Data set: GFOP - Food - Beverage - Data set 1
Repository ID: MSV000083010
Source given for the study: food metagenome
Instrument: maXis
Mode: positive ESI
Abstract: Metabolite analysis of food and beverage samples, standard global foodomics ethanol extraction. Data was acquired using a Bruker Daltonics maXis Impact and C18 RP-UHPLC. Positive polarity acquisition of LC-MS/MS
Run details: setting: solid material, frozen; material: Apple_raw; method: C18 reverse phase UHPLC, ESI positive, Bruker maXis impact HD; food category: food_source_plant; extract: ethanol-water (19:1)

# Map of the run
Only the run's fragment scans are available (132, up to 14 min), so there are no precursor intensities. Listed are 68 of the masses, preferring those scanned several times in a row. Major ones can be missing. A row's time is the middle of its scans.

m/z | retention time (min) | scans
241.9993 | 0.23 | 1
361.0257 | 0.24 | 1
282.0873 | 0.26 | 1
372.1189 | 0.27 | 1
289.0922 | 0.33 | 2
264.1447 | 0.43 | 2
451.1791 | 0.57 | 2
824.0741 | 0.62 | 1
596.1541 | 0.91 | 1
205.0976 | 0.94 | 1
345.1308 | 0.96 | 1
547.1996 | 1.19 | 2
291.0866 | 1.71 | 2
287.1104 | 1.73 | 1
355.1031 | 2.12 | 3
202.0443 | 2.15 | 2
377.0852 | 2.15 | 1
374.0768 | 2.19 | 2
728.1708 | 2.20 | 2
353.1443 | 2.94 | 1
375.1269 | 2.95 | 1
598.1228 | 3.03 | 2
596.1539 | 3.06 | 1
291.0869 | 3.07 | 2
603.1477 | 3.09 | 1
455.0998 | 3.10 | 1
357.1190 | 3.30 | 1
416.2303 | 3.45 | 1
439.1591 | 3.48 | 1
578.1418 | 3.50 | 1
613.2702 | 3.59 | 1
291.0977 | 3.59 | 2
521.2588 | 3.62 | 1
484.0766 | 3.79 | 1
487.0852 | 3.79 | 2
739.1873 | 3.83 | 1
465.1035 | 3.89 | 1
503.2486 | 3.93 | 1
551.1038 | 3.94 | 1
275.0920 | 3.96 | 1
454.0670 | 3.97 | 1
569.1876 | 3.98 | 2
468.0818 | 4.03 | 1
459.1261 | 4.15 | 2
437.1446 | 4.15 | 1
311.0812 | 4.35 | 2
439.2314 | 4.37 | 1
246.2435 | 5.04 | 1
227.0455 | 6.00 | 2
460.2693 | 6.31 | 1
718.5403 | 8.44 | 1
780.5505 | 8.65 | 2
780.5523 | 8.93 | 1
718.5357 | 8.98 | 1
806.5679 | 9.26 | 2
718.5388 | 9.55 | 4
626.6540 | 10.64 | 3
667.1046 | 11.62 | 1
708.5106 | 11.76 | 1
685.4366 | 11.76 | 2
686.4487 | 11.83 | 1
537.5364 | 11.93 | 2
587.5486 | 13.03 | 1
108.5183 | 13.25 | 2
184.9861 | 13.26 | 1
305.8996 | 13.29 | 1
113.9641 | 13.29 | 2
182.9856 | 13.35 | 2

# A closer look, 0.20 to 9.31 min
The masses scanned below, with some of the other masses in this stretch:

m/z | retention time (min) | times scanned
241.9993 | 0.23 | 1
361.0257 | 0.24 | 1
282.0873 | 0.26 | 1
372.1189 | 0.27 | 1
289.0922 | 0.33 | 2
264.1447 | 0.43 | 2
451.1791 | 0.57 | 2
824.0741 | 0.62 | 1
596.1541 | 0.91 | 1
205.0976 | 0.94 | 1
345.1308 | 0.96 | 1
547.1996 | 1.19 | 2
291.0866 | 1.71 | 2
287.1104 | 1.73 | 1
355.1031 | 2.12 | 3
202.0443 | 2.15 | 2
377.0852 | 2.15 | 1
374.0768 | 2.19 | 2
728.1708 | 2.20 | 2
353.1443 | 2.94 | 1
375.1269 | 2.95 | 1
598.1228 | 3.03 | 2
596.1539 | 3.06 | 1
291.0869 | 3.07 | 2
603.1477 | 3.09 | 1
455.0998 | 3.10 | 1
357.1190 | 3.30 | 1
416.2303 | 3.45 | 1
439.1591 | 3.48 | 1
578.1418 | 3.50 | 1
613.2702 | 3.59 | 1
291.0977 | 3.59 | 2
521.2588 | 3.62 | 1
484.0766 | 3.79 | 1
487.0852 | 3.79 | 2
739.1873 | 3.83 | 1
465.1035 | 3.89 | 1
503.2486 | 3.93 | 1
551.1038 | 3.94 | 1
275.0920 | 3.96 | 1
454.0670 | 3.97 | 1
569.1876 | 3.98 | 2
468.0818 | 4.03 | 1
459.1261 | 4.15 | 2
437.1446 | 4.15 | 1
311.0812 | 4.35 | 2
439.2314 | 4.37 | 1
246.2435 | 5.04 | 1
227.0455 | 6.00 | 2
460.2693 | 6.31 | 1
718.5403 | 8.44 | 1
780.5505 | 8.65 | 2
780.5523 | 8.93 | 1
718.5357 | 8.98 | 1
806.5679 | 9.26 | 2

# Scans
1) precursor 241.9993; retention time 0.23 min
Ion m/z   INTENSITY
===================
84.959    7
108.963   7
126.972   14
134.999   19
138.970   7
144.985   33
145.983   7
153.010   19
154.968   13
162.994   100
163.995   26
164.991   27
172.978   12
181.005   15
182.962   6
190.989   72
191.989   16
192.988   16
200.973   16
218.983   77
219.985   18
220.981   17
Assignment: Likely inorganic or metal-containing ion.

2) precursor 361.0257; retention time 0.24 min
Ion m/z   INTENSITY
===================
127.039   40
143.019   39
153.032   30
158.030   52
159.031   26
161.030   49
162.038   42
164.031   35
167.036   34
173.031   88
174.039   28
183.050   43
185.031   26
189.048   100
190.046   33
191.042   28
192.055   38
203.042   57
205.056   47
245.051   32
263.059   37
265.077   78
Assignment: Likely inorganic or metal-containing ion. A better scan would help confirm this.

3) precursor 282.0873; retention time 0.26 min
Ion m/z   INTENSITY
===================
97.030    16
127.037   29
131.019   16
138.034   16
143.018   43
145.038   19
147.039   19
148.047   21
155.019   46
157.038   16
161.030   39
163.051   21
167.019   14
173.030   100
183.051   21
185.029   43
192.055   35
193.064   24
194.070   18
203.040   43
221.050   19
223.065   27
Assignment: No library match. Formula: undetermined.

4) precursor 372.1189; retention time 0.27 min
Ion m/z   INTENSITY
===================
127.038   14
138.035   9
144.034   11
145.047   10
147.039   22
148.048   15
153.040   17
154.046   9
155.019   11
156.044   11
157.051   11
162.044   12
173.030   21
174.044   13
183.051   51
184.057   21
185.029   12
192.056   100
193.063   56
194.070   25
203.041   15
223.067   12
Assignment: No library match. Formula: undetermined. Neutral losses: C6H12O6 to 192.056. Low-mass fragments fit 157.051 C8H5N4+.

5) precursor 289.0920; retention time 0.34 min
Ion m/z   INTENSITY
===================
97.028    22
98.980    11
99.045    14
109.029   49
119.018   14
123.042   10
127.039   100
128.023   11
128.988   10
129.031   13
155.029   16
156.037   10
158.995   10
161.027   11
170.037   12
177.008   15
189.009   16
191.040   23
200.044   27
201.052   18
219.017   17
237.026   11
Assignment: Assigned product ions: 127.039 C6H7O3+, 109.029 C6H5O2+, 99.045 C5H7O2+, 97.028 C5H5O2+. The ion is C12H17O8+. Some main peaks are unassigned, so the spectrum may be mixed.

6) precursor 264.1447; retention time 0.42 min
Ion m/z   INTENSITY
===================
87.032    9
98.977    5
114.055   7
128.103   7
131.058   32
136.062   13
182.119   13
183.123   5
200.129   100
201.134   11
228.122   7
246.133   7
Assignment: Ion C11H22NO6+, likely [M+H]+ of C11H21NO6; structure open. Class: Carboxylic acids and derivatives. A better scan would help confirm this.
Chance of each structure for C11H21NO6 [M+H]+:
  CC(C)CC(NCC(=O)C(O)C(O)CO)C(=O)O 7%
  CC(C)CC(NC1OC(CO)C(O)C1O)C(=O)O (in silico) 3%
  not listed 90%

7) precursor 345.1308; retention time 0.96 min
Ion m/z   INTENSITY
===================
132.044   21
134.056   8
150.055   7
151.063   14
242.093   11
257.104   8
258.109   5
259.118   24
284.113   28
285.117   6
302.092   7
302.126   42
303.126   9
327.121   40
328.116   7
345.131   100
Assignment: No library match. Formula: undetermined. Neutral losses: H2O to 327.121, HNCO to 302.126.

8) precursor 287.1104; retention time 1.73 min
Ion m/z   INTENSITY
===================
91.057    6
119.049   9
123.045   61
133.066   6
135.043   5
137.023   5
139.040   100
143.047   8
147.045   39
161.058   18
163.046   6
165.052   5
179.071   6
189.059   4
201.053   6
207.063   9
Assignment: Ion formula probably C11H20NaO7+. Another ion of the same compound would help confirm this.

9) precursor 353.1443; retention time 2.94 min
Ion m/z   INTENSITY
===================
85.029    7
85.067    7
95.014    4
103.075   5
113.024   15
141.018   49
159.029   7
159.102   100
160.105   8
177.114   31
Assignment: Ion C14H25O10+, likely [M+H]+ of C14H24O10; structure open.

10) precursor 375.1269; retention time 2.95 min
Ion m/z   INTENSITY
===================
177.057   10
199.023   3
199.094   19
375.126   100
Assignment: Comes out with scan 9, and together they fit one molecule, C14H24O10, as [M+H]+ there and [M+Na]+ here. That would make the ion C14H24NaO10+.
Chance of each structure for C14H24O10 [M+Na]+:
  O=C(COCCCCCCO)OC1OC(C(=O)O)C(O)C(O)C1O (in silico) 5%
  COC1OC(CO)CC(OC2OC(C(=O)O)C(O)C(O)C2O)C1C 5%
  not listed 90%

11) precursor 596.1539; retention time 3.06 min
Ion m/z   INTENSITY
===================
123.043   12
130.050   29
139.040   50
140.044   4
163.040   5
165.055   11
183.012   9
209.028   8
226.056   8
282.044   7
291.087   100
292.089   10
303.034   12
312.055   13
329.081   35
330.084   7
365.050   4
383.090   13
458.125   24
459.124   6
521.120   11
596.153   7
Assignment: Ion formula probably C25H30N3O12S+.

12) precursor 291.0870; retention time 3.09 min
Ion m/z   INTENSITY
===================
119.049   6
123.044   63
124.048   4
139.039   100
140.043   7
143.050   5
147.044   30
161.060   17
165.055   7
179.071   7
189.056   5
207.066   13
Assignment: Assigned product ions: 161.060 C10H9O2+, 147.044 C9H7O2+, 139.039 C7H7O3+, 123.044 C7H7O2+. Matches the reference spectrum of epicatechin. Formula C15H14O6, ion [M+H]+, structure O1c2cc(O)cc(O)c2CC(O)C1c1ccc(O)c(O)c1. The spectrum does not separate it from 3`,4,4`,5,7-Pentahydroxyflavan (Oc1cc(O)c2c(c1)OC(c1ccc(O)c(O)c1)CC2O).

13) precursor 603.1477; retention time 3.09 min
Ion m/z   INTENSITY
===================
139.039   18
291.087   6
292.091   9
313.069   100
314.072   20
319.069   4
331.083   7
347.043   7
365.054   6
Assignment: Appears at about the same time as scan 12, and together they fit one molecule, C15H14O6, as [M+H]+ there and [2M+Na]+ here. The ion is then C30H28NaO12+.

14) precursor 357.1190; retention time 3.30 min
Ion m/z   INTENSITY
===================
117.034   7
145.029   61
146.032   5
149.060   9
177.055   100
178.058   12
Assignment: Ion C16H21O9+, likely [M+H]+ of C16H20O9; structure open.
Chance of each structure for C16H20O9 [M+H]+:
  Feruloyl Hexoside, COc1cc(C=CC(=O)OC2OC(CO)C(O)C(O)C2O)ccc1O 20%
  HY-N2723, COc1cc(C=CC(=O)OCC2OC(O)C(O)C(O)C2O)ccc1O 8%
  not listed 72%

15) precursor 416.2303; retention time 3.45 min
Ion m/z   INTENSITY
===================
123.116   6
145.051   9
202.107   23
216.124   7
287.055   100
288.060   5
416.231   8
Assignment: Ion formula probably C20H34NO8+. A better scan would help confirm this. Some main peaks are unassigned, so the spectrum may be mixed.

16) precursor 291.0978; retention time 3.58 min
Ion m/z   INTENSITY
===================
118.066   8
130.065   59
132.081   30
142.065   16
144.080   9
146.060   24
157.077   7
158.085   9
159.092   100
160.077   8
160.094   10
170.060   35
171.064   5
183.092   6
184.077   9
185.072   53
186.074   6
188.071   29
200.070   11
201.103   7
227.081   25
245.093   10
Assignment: Fragments: 188.071 C11H10NO2+, 185.072 C11H9N2O+, 170.060 C11H8NO+, 159.092 C10H11N2+, 132.081 C9H10N+, 130.065 C9H8N+. [M+H]+ of C14H14N2O5; best candidate, uncertain: Malonyltryptophan, O=C(O)CC(=O)NC(Cc1c[nH]c2ccccc12)C(=O)O. Class: Carboxylic acids and derivatives.
Chance of each structure for C14H14N2O5 [M+H]+:
  Malonyltryptophan, O=C(O)CC(=O)NC(Cc1c[nH]c2ccccc12)C(=O)O 67%
  not listed 33%

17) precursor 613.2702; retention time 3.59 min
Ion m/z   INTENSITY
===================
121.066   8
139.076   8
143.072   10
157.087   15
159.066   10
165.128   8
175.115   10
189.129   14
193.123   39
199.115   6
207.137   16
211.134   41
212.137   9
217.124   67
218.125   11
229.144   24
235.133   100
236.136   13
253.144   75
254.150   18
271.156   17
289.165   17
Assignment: Fragment formulas: 253.144 C14H21O4+, 235.133 C14H19O3+. The ion is C26H45O16+. Class: Fatty Acyls.

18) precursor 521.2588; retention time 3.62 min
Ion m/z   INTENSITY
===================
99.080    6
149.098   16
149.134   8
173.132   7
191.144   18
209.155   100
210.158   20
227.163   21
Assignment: Peaks explained: 209.155 C13H21O2+, 191.144 C13H19O+, 173.132 C13H17+, 149.134 C11H17+, 99.080 C6H11O+. The ion is C24H41O12+.

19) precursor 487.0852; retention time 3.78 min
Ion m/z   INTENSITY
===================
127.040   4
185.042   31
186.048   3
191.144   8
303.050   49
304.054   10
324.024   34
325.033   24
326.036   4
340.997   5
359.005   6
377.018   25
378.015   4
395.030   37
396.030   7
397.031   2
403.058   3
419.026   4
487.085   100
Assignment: [M+Na]+ of C21H20O12: Hyperoside, O=c1c(OC2OC(CO)C(O)C(O)C2O)c(-c2ccc(O)c(O)c2)oc2cc(O)cc(O)c12, or an isomer much like it. Class: Flavonoids.
Chance of each structure for C21H20O12 [M+Na]+:
  Hyperoside, O=c1c(OC2OC(CO)C(O)C(O)C2O)c(-c2ccc(O)c(O)c2)oc2cc(O)cc(O)c12 40%
  Spiraeoside, O=c1c(O)c(-c2ccc(OC3OC(CO)C(O)C(O)C3O)c(O)c2)oc2cc(O)cc(O)c12 4%
  not listed 56%

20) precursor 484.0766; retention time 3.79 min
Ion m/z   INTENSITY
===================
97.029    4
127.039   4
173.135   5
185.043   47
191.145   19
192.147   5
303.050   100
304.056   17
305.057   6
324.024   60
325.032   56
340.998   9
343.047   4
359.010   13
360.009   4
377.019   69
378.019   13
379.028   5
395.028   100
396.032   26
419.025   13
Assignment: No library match. Tentative formulas, best first: C13H24N3NaO11PS+ 0.29.

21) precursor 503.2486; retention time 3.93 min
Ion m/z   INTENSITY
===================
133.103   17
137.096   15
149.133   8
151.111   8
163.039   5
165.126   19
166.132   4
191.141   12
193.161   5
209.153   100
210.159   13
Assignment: The ion is C24H39O11+. A better scan would help confirm this.

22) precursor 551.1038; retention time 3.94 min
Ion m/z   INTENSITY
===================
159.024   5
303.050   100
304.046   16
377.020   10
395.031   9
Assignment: The ion is C24H23O15+.
Chance of each structure:
  Quercetin 3-O-malonylglucoside, O=C(O)CC(=O)OCC1OC(Oc2c(-c3ccc(O)c(O)c3)oc3cc(O)cc(O)c3c2=O)C(O)C(O)C1O as [M+H]+ 7%
  delphinidin 3-O-(6''-O-malonyl)-glucoside, O=C(O)CC(=O)OCC1OC(Oc2cc3c(O)cc(O)cc3[o+]c2-c2cc(O)c(O)c(O)c2)C(O)C(O)C1O as [M]+ 4%
  not listed 89%

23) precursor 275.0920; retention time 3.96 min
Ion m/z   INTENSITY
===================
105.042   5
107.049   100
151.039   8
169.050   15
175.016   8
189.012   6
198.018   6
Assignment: Fragment formulas: 169.050 C8H9O4+, 107.049 C7H7O+. Best structure, with high confidence: phloretin, O=C(CCc1ccc(O)cc1)c1c(O)cc(O)cc1O (C15H14O5, [M+H]+). Class: Linear 1,3-diarylpropanoids.
Chance of each structure for C15H14O5 [M+H]+:
  phloretin, O=C(CCc1ccc(O)cc1)c1c(O)cc(O)cc1O 92%
  not listed 8%

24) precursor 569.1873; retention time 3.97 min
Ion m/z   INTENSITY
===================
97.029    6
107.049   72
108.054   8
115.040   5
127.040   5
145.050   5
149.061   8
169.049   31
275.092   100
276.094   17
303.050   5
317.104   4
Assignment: Assigned product ions: 275.092 C15H15O5+, 107.049 C7H7O+. Ion C26H33O14+, likely [M+H]+ of C26H32O14; structure open. Class: Flavonoids.

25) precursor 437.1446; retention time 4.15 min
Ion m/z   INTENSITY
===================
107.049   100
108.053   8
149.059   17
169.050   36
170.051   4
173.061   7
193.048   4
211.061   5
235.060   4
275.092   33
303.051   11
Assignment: C21H24O10, seen as [M+H]+. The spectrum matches Phloridzin, O=C(CCc1ccc(O)cc1)c1c(O)cc(O)cc1OC1OC(CO)C(O)C(O)C1O (MSI level 2). A positional isomer or stereoisomer could give the same spectrum. Compound class: Phenylpropanoids and polyketides / Flavonoids.

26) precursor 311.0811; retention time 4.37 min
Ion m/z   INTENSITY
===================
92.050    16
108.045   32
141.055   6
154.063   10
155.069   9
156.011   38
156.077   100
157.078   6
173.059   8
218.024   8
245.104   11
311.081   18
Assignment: [M+H]+ of C12H14N4O4S, probably Sulfadimethoxine, COc1cc(NS(=O)(=O)c2ccc(N)cc2)nc(OC)n1. Class: Benzene and substituted derivatives.
Chance of each structure for C12H14N4O4S [M+H]+:
  Sulfadimethoxine, COc1cc(NS(=O)(=O)c2ccc(N)cc2)nc(OC)n1 79%
  sulphamoprine, COc1cc(OC)nc(NS(=O)(=O)c2ccc(N)cc2)n1 9%
  Sulfadoxine, COc1ncnc(NS(=O)(=O)c2ccc(N)cc2)c1OC 5%
  not listed 7%

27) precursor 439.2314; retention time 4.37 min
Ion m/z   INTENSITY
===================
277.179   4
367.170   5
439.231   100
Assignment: The ion is C21H36NaO8+. A better scan would help confirm this.

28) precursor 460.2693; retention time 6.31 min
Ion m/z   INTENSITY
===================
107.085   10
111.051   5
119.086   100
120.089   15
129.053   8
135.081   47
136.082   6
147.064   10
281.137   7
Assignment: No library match. Formula: undetermined. Low-mass fragments fit 135.081 C9H11O+, 119.086 C9H11+.

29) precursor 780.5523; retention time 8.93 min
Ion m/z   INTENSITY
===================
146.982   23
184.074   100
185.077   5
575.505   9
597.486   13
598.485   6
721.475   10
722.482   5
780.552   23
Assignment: Ion formula probably C42H80NNaO8P+. Class: Glycerophospholipids.

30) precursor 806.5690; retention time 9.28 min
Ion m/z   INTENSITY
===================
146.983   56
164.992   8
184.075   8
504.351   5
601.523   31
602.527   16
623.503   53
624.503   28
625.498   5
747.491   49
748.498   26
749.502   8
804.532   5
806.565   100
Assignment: Ion formula probably C44H82NNaO8P+. Class: Glycerophospholipids.

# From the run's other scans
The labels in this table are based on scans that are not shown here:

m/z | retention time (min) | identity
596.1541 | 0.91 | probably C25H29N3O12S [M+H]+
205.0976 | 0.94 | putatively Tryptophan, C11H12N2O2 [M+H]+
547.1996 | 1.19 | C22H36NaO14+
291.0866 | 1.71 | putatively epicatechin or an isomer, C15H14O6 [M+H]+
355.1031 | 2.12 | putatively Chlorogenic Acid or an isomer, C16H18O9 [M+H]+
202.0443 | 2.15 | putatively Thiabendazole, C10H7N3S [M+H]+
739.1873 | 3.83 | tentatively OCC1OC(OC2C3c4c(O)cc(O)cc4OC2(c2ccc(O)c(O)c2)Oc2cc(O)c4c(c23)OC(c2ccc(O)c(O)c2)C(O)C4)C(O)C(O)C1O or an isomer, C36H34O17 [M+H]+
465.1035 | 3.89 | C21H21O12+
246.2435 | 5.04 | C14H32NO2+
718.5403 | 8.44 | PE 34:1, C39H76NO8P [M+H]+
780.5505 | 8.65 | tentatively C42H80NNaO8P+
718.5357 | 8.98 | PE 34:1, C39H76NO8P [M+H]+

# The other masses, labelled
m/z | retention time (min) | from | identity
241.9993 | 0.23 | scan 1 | probably an inorganic or metal-containing ion
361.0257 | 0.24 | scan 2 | probably an inorganic or metal-containing ion
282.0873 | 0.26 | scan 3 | unknown
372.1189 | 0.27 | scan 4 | unknown
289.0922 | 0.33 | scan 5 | probably C12H17O8+ (the spectrum may be mixed)
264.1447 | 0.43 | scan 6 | probably C11H21NO6 [M+H]+
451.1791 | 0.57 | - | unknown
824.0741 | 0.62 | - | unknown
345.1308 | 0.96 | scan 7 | unknown
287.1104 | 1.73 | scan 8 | tentatively C11H20NaO7+
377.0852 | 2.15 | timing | probably [M+Na]+ of the molecule that gives 355.1031 (putatively Chlorogenic Acid or an isomer)
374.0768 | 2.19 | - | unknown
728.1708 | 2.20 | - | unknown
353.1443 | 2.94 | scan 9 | probably C14H24O10 [M+H]+
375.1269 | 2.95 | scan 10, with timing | probably [M+Na]+ of the molecule that gives 353.1443 (C14H24O10)
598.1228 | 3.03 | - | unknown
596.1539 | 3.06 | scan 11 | tentatively C25H30N3O12S+
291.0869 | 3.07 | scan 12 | putatively epicatechin or an isomer, C15H14O6 [M+H]+
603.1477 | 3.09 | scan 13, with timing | probably [2M+Na]+ of the molecule that gives 291.0869 (putatively epicatechin or an isomer)
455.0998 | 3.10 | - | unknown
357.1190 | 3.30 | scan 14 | probably C16H20O9 [M+H]+
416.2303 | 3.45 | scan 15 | tentatively C20H34NO8+ (the spectrum may be mixed)
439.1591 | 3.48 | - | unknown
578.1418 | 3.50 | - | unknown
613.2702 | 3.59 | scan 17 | C26H45O16+
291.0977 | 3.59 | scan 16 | tentatively Malonyltryptophan, C14H14N2O5 [M+H]+
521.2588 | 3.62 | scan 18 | C24H41O12+
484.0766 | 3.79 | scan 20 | unknown
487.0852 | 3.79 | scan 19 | Hyperoside or an isomer, C21H20O12 [M+Na]+
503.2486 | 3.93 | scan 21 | probably C24H39O11+
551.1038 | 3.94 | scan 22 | C24H23O15+
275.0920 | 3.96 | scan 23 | phloretin, C15H14O5 [M+H]+
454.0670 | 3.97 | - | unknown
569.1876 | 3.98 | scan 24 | probably C26H32O14 [M+H]+
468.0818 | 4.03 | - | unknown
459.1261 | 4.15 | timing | probably [M+Na]+ of the molecule that gives 437.1446 (putatively Phloridzin or an isomer)
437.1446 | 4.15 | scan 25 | putatively Phloridzin or an isomer, C21H24O10 [M+H]+
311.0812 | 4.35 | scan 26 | likely Sulfadimethoxine, C12H14N4O4S [M+H]+, often an added standard
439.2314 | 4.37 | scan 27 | probably C21H36NaO8+
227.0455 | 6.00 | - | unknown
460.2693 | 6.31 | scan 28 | unknown
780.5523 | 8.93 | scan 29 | tentatively C42H80NNaO8P+
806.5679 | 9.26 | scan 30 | tentatively C44H82NNaO8P+

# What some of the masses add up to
- At 2.12 min, 2 masses probably come from one molecule, putatively Chlorogenic Acid or an isomer (C16H18O9): 355.1031 [M+H]+ and 377.0852 [M+Na]+.
- At 2.94 min, 2 masses probably come from one molecule, C14H24O10: 353.1443 [M+H]+ and 375.1269 [M+Na]+.
- At 3.07 min, 2 masses probably come from one molecule, putatively epicatechin or an isomer (C15H14O6): 291.0869 [M+H]+ and 603.1477 [2M+Na]+.
- At 4.15 min, 2 masses probably come from one molecule, putatively Phloridzin or an isomer (C21H24O10): 437.1446 [M+H]+ and 459.1261 [M+Na]+.